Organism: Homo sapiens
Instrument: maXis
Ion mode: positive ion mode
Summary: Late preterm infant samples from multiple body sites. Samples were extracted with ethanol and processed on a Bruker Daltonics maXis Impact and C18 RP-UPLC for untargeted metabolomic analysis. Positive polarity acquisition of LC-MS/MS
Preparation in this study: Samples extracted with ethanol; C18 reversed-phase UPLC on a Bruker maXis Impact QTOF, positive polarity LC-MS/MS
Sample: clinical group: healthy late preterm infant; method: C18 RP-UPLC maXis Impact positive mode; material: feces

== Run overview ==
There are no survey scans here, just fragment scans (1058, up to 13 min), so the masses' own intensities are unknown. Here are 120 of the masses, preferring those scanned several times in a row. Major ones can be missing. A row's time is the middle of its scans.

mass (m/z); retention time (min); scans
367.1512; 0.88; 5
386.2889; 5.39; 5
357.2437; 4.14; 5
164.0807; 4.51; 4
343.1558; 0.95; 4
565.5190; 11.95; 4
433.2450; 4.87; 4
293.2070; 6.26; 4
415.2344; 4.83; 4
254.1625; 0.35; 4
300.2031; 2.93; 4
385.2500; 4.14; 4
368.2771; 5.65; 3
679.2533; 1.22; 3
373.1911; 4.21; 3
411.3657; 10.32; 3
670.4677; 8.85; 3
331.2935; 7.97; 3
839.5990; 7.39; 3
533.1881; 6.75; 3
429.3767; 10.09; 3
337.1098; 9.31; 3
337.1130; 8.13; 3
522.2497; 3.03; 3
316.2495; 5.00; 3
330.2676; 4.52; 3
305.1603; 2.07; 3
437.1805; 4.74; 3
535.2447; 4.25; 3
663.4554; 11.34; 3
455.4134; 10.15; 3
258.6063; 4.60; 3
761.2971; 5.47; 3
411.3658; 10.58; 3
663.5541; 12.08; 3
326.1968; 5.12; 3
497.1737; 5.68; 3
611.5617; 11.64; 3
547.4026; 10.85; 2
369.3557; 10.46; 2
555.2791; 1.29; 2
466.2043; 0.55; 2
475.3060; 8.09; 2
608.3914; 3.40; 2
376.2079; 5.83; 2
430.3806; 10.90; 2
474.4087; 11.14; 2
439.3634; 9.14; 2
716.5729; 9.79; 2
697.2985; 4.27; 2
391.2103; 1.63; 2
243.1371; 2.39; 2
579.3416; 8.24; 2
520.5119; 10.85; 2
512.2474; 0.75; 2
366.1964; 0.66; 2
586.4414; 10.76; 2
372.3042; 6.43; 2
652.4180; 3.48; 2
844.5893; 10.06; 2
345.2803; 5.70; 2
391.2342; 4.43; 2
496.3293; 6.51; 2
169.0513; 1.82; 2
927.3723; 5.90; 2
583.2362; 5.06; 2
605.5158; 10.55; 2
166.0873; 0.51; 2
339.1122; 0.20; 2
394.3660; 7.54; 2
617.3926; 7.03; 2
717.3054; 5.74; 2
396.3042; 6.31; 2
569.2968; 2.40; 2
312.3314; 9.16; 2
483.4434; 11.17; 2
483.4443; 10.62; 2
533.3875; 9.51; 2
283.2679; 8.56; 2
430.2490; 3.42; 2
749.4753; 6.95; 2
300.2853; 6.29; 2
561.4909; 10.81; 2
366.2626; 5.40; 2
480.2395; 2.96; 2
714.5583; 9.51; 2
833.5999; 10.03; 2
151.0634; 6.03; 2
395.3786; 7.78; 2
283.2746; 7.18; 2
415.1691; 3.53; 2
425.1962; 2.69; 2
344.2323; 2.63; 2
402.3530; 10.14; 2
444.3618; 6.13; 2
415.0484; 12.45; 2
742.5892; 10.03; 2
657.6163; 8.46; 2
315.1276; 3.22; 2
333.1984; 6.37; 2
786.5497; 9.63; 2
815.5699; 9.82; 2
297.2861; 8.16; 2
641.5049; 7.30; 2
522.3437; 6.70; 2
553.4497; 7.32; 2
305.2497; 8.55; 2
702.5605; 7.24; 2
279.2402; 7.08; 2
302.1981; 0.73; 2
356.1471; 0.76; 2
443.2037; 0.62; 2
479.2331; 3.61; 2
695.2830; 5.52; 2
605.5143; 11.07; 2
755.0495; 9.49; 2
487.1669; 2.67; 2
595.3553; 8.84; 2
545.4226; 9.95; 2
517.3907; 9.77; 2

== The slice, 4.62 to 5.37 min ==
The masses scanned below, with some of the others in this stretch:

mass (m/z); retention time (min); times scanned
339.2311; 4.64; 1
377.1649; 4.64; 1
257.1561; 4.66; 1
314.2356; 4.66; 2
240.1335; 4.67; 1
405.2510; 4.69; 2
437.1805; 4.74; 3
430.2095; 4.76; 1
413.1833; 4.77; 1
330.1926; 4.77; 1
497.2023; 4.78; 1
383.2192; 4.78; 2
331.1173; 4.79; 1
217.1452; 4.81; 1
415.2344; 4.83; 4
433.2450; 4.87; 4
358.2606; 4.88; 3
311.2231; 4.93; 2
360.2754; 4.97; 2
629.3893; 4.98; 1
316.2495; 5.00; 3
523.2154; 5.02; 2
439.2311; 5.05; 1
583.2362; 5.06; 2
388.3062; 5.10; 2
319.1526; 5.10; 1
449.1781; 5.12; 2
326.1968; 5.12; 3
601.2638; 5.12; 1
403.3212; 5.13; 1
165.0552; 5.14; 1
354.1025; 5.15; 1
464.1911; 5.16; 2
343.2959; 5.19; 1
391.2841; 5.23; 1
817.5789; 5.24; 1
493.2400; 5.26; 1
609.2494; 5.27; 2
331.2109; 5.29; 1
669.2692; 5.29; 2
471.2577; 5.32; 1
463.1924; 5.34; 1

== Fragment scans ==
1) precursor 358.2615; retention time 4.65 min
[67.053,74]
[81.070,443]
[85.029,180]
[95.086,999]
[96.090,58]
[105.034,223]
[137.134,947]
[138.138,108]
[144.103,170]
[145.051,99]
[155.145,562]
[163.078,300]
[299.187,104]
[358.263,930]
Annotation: Ion C19H36NO5+, likely [M+H]+ of C19H35NO5; structure open.
Fragment ions:
  67.053 = C5H7+
  81.070 = C6H9+
  85.029 = C4H5O2+
  95.086 = C7H11+
  105.034 = C7H5O+
  137.134 = C10H17+
  144.103 = C7H14NO2+
  145.051 = C6H9O4+
  155.145 = C10H19O+
  163.078 = C10H11O2+
  299.187 = C16H27O5+ (C3H9N lost)

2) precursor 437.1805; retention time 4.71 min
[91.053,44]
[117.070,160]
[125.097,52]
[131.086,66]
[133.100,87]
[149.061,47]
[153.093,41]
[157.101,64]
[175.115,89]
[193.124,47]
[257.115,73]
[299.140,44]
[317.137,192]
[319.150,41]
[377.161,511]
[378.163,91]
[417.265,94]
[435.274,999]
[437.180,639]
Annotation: Ion C20H30NaO9+, likely [M+Na]+ of C20H30O9; structure open.

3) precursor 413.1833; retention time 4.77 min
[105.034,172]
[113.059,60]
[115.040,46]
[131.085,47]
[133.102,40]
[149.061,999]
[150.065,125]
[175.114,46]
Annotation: Best ion formula, uncertain: C20H29O9+.
Fragment ions:
  105.034 = C7H5O+
  113.059 = C6H9O2+
  115.040 = C5H7O3+
  131.085 = C10H11+
  133.102 = C10H13+
  149.061 = C9H9O2+
  175.114 = C12H15O+

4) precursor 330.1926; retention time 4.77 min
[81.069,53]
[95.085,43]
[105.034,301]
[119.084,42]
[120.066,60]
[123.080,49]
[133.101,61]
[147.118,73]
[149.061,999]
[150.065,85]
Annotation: [M+NH4]+ of C16H24O6; best candidate, uncertain: 2-[2-[2-(2-methoxyethoxy)ethoxy]ethoxy]ethyl benzoate, COCCOCCOCCOCCOC(=O)c1ccccc1.
Ranked candidates for C16H24O6 [M+NH4]+:
  2-[2-[2-(2-methoxyethoxy)ethoxy]ethoxy]ethyl benzoate, COCCOCCOCCOCCOC(=O)c1ccccc1 (0.59)
  none of these (0.41)
Fragment ions:
  81.069 = C6H9+
  95.085 = C7H11+
  105.034 = C7H5O+
  123.080 = C8H11O+
  133.101 = C10H13+
  147.118 = C11H15+
  149.061 = C9H9O2+

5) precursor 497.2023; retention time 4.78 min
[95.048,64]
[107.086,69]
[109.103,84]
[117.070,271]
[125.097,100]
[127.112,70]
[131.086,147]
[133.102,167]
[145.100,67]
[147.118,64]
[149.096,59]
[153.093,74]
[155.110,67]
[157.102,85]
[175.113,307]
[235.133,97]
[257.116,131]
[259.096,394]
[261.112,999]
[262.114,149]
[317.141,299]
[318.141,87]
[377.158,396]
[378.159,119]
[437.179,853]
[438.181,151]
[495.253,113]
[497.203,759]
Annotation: Reads as metal adduct ion.

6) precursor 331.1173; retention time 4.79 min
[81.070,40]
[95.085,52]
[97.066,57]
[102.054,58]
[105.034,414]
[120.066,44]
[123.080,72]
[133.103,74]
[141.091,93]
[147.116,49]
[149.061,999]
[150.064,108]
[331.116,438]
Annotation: Ion C16H20NaO6+, likely [M+Na]+ of C16H20O6; structure open.
Ranked candidates for C16H20O6 [M+Na]+:
  2-[2-(2-prop-2-enoyloxyethoxy)ethoxy]ethyl benzoate, C=CC(=O)OCCOCCOCCOC(=O)c1ccccc1 (0.09)
  CCOC(=O)CC1(C2(c3ccccc3)OCCO2)OCCO1 (0.08)
  none of these (0.83)
Fragment ions:
  97.066 = C6H9O+
  105.034 = C7H5O+
  133.103 = C10H13+
  149.061 = C9H9O2+
  331.116 = C16H20NaO6+ precursor

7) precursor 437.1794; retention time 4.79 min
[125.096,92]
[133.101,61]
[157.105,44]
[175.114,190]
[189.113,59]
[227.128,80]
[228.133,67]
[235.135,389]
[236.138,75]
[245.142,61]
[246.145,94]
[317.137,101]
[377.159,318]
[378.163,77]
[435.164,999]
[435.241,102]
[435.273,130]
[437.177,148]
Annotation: Ion C20H30NaO9+, likely [M+Na]+ of C20H30O9; structure open.

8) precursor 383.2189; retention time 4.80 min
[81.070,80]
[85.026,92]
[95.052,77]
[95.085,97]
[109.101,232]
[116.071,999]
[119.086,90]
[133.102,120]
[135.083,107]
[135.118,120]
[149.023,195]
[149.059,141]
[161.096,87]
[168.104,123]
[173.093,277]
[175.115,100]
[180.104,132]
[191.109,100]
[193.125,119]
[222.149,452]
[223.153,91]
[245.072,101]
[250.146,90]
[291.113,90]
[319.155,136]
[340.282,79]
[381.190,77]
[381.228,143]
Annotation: Ion C19H31N2O6+, likely [M+H]+ of C19H30N2O6; structure open. A better scan would help confirm this.
Fragment ions:
  81.070 = C6H9+
  95.085 = C7H11+
  109.101 = C8H13+
  116.071 = C5H10NO2+
  119.086 = C9H11+
  133.102 = C10H13+
  135.083 = C9H11O+
  135.118 = C10H15+
  149.023 = C8H5O3+
  149.059 = C9H9O2+
  161.096 = C11H13O+
  168.104 = C9H14NO2+
  173.093 = C7H13N2O3+
  180.104 = C10H14NO2+
  191.109 = C12H15O2+
  193.125 = C12H17O2+
  222.149 = C13H20NO2+
  250.146 = C14H20NO3+
  319.155 = C18H23O5+

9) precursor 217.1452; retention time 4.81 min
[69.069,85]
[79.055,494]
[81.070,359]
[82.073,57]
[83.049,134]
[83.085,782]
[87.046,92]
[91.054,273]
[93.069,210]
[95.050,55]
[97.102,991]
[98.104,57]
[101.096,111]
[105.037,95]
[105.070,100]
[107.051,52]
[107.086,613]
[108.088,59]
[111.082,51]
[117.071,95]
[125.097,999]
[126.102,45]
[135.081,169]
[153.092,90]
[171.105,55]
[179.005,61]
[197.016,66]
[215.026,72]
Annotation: Tentatively the lipid MG 8:0;O (C11H22O5, [M+H-H2O]+). A better scan would help confirm this.
Fragment ions:
  69.069 = C5H9+
  79.055 = C6H7+
  81.070 = C6H9+
  83.049 = C5H7O+
  83.085 = C6H11+
  87.046 = C4H7O2+
  91.054 = C7H7+
  93.069 = C7H9+
  95.050 = C6H7O+
  97.102 = C7H13+
  101.096 = C6H13O+
  105.070 = C8H9+
  107.051 = C7H7O+
  107.086 = C8H11+
  111.082 = C7H11O+
  117.071 = C9H9+
  125.097 = C8H13O+ (C3H8O3 lost)
  135.081 = C9H11O+
  153.092 = C9H13O2+

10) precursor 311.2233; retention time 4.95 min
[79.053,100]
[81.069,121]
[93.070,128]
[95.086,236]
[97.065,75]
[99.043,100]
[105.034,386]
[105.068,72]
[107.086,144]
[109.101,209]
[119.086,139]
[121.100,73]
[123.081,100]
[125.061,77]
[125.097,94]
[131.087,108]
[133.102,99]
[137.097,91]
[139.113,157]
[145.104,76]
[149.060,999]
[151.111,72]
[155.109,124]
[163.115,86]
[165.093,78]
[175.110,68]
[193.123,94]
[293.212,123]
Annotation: Composition C18H31O4+; not identified further. A better scan would help confirm this.
Fragment ions:
  79.053 = C6H7+
  81.069 = C6H9+
  93.070 = C7H9+
  95.086 = C7H11+
  97.065 = C6H9O+
  99.043 = C5H7O2+
  105.034 = C7H5O+
  107.086 = C8H11+
  109.101 = C8H13+
  119.086 = C9H11+
  121.100 = C9H13+
  123.081 = C8H11O+
  125.061 = C7H9O2+
  125.097 = C8H13O+
  131.087 = C10H11+
  133.102 = C10H13+
  137.097 = C9H13O+
  139.113 = C9H15O+
  145.104 = C11H13+
  149.060 = C9H9O2+
  151.111 = C10H15O+
  155.109 = C9H15O2+
  165.093 = C10H13O2+
  193.123 = C12H17O2+
  293.212 = C18H29O3+ (H2O lost)

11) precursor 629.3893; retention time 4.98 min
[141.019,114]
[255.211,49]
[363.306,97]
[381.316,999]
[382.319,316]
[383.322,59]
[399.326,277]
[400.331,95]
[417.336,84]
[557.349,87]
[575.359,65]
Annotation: Composition C33H57O11+; not identified further. A better scan would help confirm this. Some main peaks are unassigned, so the spectrum may be mixed.

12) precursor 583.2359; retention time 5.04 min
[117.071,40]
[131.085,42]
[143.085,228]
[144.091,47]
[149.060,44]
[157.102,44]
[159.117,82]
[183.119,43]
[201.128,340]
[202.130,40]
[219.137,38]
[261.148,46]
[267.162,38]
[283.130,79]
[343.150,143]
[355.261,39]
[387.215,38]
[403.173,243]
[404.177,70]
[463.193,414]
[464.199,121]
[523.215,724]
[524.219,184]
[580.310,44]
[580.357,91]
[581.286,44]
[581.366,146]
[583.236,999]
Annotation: Best ion formula, uncertain: C26H40NaO13+.
Fragment ions:
  117.071 = C9H9+
  149.060 = C9H9O2+
  157.102 = C12H13+
  183.119 = C14H15+
  267.162 = C15H23O4+
  283.130 = C16H20NaO3+
  343.150 = C18H24NaO5+
  403.173 = C20H28NaO7+
  523.215 = C24H36NaO11+ (C2H4O2 lost)
  583.236 = C26H40NaO13+ precursor

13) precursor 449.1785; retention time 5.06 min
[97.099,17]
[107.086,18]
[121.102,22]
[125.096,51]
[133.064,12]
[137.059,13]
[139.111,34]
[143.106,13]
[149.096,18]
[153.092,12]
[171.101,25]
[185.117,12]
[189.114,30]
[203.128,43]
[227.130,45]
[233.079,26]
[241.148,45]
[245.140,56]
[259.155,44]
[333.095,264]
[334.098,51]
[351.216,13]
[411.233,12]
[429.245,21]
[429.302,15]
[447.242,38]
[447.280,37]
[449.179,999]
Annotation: Best ion formula, uncertain: C21H30NaO9+. A better scan would help confirm this.
Fragment ions:
  107.086 = C8H11+
  121.102 = C9H13+
  125.096 = C8H13O+
  143.106 = C8H15O2+
  149.096 = C10H13O+
  153.092 = C9H13O2+
  189.114 = C9H17O4+
  203.128 = C10H19O4+
  227.130 = C12H19O4+
  233.079 = C11H14NaO4+
  333.095 = C15H18NaO7+
  449.179 = C21H30NaO9+ precursor

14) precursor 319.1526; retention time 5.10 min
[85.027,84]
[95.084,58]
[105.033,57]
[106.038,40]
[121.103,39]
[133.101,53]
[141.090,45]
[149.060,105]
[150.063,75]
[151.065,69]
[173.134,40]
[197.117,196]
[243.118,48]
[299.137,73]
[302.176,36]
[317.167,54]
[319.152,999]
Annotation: Ion C16H24NaO5+, likely [M+Na]+ of C16H24O5; structure open. Likely class: Benzene and substituted derivatives. A better scan would help confirm this.
Ranked candidates for C16H24O5 [M+Na]+:
  2-[2-(2-propoxyethoxy)ethoxy]ethyl benzoate, CCCOCCOCCOCCOC(=O)c1ccccc1 (in silico) (0.11)
  2-[2-(2-propan-2-yloxyethoxy)ethoxy]ethyl benzoate, CC(C)OCCOCCOCCOC(=O)c1ccccc1 (0.10)
  none of these (0.79)
Fragment ions:
  121.103 = C9H13+
  141.090 = C6H14NaO2+
  149.060 = C9H9O2+
  173.134 = C13H17+
  319.152 = C16H24NaO5+ precursor

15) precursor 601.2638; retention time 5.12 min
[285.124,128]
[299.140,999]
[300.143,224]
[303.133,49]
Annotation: Composition C33H37N4O7+; not identified further. Likely class: Tetrapyrroles and derivatives. A better scan would help confirm this.

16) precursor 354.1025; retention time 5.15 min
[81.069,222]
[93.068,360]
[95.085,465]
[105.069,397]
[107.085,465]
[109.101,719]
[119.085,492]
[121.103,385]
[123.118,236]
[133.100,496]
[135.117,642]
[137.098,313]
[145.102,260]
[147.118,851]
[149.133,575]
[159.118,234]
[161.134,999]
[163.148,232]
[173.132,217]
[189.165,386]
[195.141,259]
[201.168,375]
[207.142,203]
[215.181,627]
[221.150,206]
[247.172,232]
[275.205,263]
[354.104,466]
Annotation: By mass alone: 123.118 C9H15+, 121.103 C9H13+.

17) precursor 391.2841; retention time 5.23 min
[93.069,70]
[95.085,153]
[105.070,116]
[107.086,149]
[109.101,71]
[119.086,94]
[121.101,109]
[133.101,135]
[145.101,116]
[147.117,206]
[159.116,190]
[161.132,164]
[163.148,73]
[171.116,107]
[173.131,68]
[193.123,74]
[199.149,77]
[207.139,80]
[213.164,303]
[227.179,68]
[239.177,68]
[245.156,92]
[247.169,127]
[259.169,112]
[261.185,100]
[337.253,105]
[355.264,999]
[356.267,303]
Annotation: Best ion formula, uncertain: C24H39O4+. Likely class: Steroids and steroid derivatives. A better scan would help confirm this.
Ranked candidates:
  CC(CCC(=O)O)C1CCC2C3CC(=O)C4CC(O)CCC4(C)C3CCC12C as [M+H]+ (0.13)
  3beta,7beta-Dihydroxychol-5-en-24-oic Acid, CC(CCC(=O)O)C1CCC2C3C(O)C=C4CC(O)CCC4(C)C3CCC12C as [M+H]+ (0.05)
  Muricholic acid, CC(CCC(=O)O)C1CCC2C3C(O)C(O)C4CC(O)CCC4(C)C3CCC12C as [M+H-H2O]+ (0.03)
  12alpha-hydroxy-3-oxo-5beta-cholan-24-oate, CC(CCC(=O)O)C1CCC2C3CCC4CC(=O)CCC4(C)C3CC(O)C12C as [M+H]+ (0.03)
  none of these (0.76)
Fragment ions:
  93.069 = C7H9+
  95.085 = C7H11+
  105.070 = C8H9+
  107.086 = C8H11+
  109.101 = C8H13+
  119.086 = C9H11+
  121.101 = C9H13+
  133.101 = C10H13+
  145.101 = C11H13+
  147.117 = C11H15+
  159.116 = C12H15+
  161.132 = C12H17+
  163.148 = C12H19+
  171.116 = C13H15+
  193.123 = C12H17O2+
  199.149 = C15H19+
  207.139 = C13H19O2+
  213.164 = C16H21+
  227.179 = C17H23+
  245.156 = C16H21O2+
  247.169 = C16H23O2+
  259.169 = C17H23O2+
  261.185 = C17H25O2+
  337.253 = C24H33O+ (3 H2O lost)
  355.264 = C24H35O2+ (2 H2O lost)

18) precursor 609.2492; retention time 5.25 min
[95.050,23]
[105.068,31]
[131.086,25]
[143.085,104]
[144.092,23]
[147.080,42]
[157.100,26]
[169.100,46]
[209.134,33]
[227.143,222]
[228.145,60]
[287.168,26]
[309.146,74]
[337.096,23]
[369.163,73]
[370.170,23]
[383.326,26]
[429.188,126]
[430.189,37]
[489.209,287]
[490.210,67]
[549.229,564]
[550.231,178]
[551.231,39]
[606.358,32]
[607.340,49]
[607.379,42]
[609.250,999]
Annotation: Ion C28H42NaO13+, likely [M+Na]+ of C28H42O13; structure open. A better scan would help confirm this.
Fragment ions:
  95.050 = C6H7O+
  209.134 = C16H17+
  287.168 = C18H23O3+
  309.146 = C18H22NaO3+
  429.188 = C22H30NaO7+
  549.229 = C26H38NaO11+ (C2H4O2 lost)
  609.250 = C28H42NaO13+ precursor

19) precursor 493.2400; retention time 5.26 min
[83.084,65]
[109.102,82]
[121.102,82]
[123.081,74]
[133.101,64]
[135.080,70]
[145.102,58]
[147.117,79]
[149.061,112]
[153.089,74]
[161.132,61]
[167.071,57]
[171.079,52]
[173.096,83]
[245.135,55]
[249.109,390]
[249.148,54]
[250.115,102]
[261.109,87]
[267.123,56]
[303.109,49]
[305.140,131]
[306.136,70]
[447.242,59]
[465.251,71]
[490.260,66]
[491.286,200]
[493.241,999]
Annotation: Best ion formula, uncertain: C24H38NaO9+. A better scan would help confirm this.
Fragment ions:
  83.084 = C6H11+
  109.102 = C8H13+
  121.102 = C9H13+
  145.102 = C11H13+
  149.061 = C9H9O2+
  153.089 = C7H14NaO2+
  167.071 = C9H11O3+
  171.079 = C10H12NaO+
  249.109 = C12H18NaO4+
  261.109 = C13H18NaO4+
  447.242 = C23H36NaO7+ (CH2O2 lost)
  465.251 = C23H38NaO8+ (CO lost)
  493.241 = C24H38NaO9+ precursor

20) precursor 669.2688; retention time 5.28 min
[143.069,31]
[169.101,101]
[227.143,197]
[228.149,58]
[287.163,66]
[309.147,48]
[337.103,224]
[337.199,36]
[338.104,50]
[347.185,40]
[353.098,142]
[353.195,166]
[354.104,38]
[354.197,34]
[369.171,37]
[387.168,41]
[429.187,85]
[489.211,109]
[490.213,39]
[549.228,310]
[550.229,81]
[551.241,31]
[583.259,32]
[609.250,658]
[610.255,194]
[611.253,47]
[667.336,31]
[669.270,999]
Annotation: Best ion formula, uncertain: C30H46NaO15+. A better scan would help confirm this.
Fragment ions:
  369.171 = C20H26NaO5+
  429.187 = C22H30NaO7+
  489.211 = C24H34NaO9+
  549.228 = C26H38NaO11+
  551.241 = C24H39O14+
  609.250 = C28H42NaO13+ (C2H4O2 lost)
  669.270 = C30H46NaO15+ precursor

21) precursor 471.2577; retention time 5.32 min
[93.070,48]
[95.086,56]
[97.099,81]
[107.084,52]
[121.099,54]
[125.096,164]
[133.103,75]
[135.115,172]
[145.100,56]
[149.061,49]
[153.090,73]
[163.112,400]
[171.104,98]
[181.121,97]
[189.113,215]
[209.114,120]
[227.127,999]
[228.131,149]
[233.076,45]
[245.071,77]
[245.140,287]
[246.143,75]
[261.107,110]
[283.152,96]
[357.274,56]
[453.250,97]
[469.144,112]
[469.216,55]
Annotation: Ion C24H39O9+, likely [M+H]+ of C24H38O9; structure open.
Fragment ions:
  93.070 = C7H9+
  95.086 = C7H11+
  107.084 = C8H11+
  125.096 = C8H13O+
  133.103 = C10H13+
  145.100 = C11H13+
  149.061 = C9H9O2+
  153.090 = C9H13O2+
  163.112 = C11H15O+
  171.104 = C9H15O3+
  189.113 = C9H17O4+
  227.127 = C12H19O4+
  245.140 = C12H21O5+
  453.250 = C24H37O8+ (H2O lost)

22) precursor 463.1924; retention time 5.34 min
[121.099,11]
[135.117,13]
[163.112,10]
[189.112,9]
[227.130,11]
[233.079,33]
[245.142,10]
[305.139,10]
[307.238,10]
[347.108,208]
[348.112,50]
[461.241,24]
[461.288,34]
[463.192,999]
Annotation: Best ion formula, uncertain: C22H32NaO9+. A better scan would help confirm this.
Fragment ions:
  189.112 = C9H17O4+
  227.130 = C12H19O4+
  233.079 = C11H14NaO4+
  245.142 = C12H21O5+
  347.108 = C16H20NaO7+
  463.192 = C22H32NaO9+ precursor

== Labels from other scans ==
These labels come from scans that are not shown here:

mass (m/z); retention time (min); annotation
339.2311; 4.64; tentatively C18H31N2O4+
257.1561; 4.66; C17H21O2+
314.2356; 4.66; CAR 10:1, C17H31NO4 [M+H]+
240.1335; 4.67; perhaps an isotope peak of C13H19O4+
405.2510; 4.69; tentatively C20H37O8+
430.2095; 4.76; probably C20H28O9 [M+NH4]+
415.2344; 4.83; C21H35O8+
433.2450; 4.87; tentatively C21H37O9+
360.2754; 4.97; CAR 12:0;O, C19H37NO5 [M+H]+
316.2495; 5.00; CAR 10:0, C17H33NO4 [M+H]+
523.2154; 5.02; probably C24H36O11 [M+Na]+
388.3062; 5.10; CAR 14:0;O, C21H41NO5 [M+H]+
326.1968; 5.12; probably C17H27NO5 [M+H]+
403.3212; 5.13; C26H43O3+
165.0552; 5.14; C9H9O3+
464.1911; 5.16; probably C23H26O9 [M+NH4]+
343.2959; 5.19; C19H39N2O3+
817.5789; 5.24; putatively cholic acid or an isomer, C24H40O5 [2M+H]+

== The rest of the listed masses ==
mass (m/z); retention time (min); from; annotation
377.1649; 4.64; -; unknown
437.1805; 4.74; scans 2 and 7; probably C20H30O9 [M+Na]+
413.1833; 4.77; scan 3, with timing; probably [M+H]+ of the molecule that gives 430.2095 (C20H28O9)
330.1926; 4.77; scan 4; tentatively 2-[2-[2-(2-methoxyethoxy)ethoxy]ethoxy]ethyl benzoate, C16H24O6 [M+NH4]+, usually a lab contaminant
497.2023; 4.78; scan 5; probably a metal adduct ion
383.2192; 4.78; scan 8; probably C19H30N2O6 [M+H]+
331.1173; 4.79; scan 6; probably C16H20O6 [M+Na]+
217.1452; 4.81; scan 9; tentatively MG 8:0;O, C11H22O5 [M+H-H2O]+
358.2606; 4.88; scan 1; probably C19H35NO5 [M+H]+
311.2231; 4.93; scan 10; probably C18H31O4+
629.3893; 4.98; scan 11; probably C33H57O11+ (the spectrum may be mixed)
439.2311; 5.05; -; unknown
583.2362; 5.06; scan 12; tentatively C26H40NaO13+
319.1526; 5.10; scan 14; probably C16H24O5 [M+Na]+
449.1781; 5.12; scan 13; tentatively C21H30NaO9+
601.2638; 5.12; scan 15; probably C33H37N4O7+
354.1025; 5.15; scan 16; unknown
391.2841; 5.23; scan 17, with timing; probably [M+H-H2O]+ of the molecule that gives 817.5789 (putatively cholic acid or an isomer)
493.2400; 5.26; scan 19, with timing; probably [M+Na]+ of the molecule that gives 471.2577 (C24H38O9)
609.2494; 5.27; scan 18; probably C28H42O13 [M+Na]+
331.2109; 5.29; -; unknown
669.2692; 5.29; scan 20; tentatively C30H46NaO15+
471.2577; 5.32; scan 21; probably C24H38O9 [M+H]+
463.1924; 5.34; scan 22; tentatively C22H32NaO9+

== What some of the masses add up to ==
- At 4.76 min, 2 masses probably come from one molecule, C20H28O9: 430.2095 [M+NH4]+ and 413.1833 [M+H]+.
- At 5.24 min, 2 masses probably come from one molecule, putatively cholic acid or an isomer (C24H40O5): 817.5789 [2M+H]+ and 391.2841 [M+H-H2O]+.
- At 5.32 min, 2 masses probably come from one molecule, C24H38O9: 471.2577 [M+H]+ and 493.2400 [M+Na]+.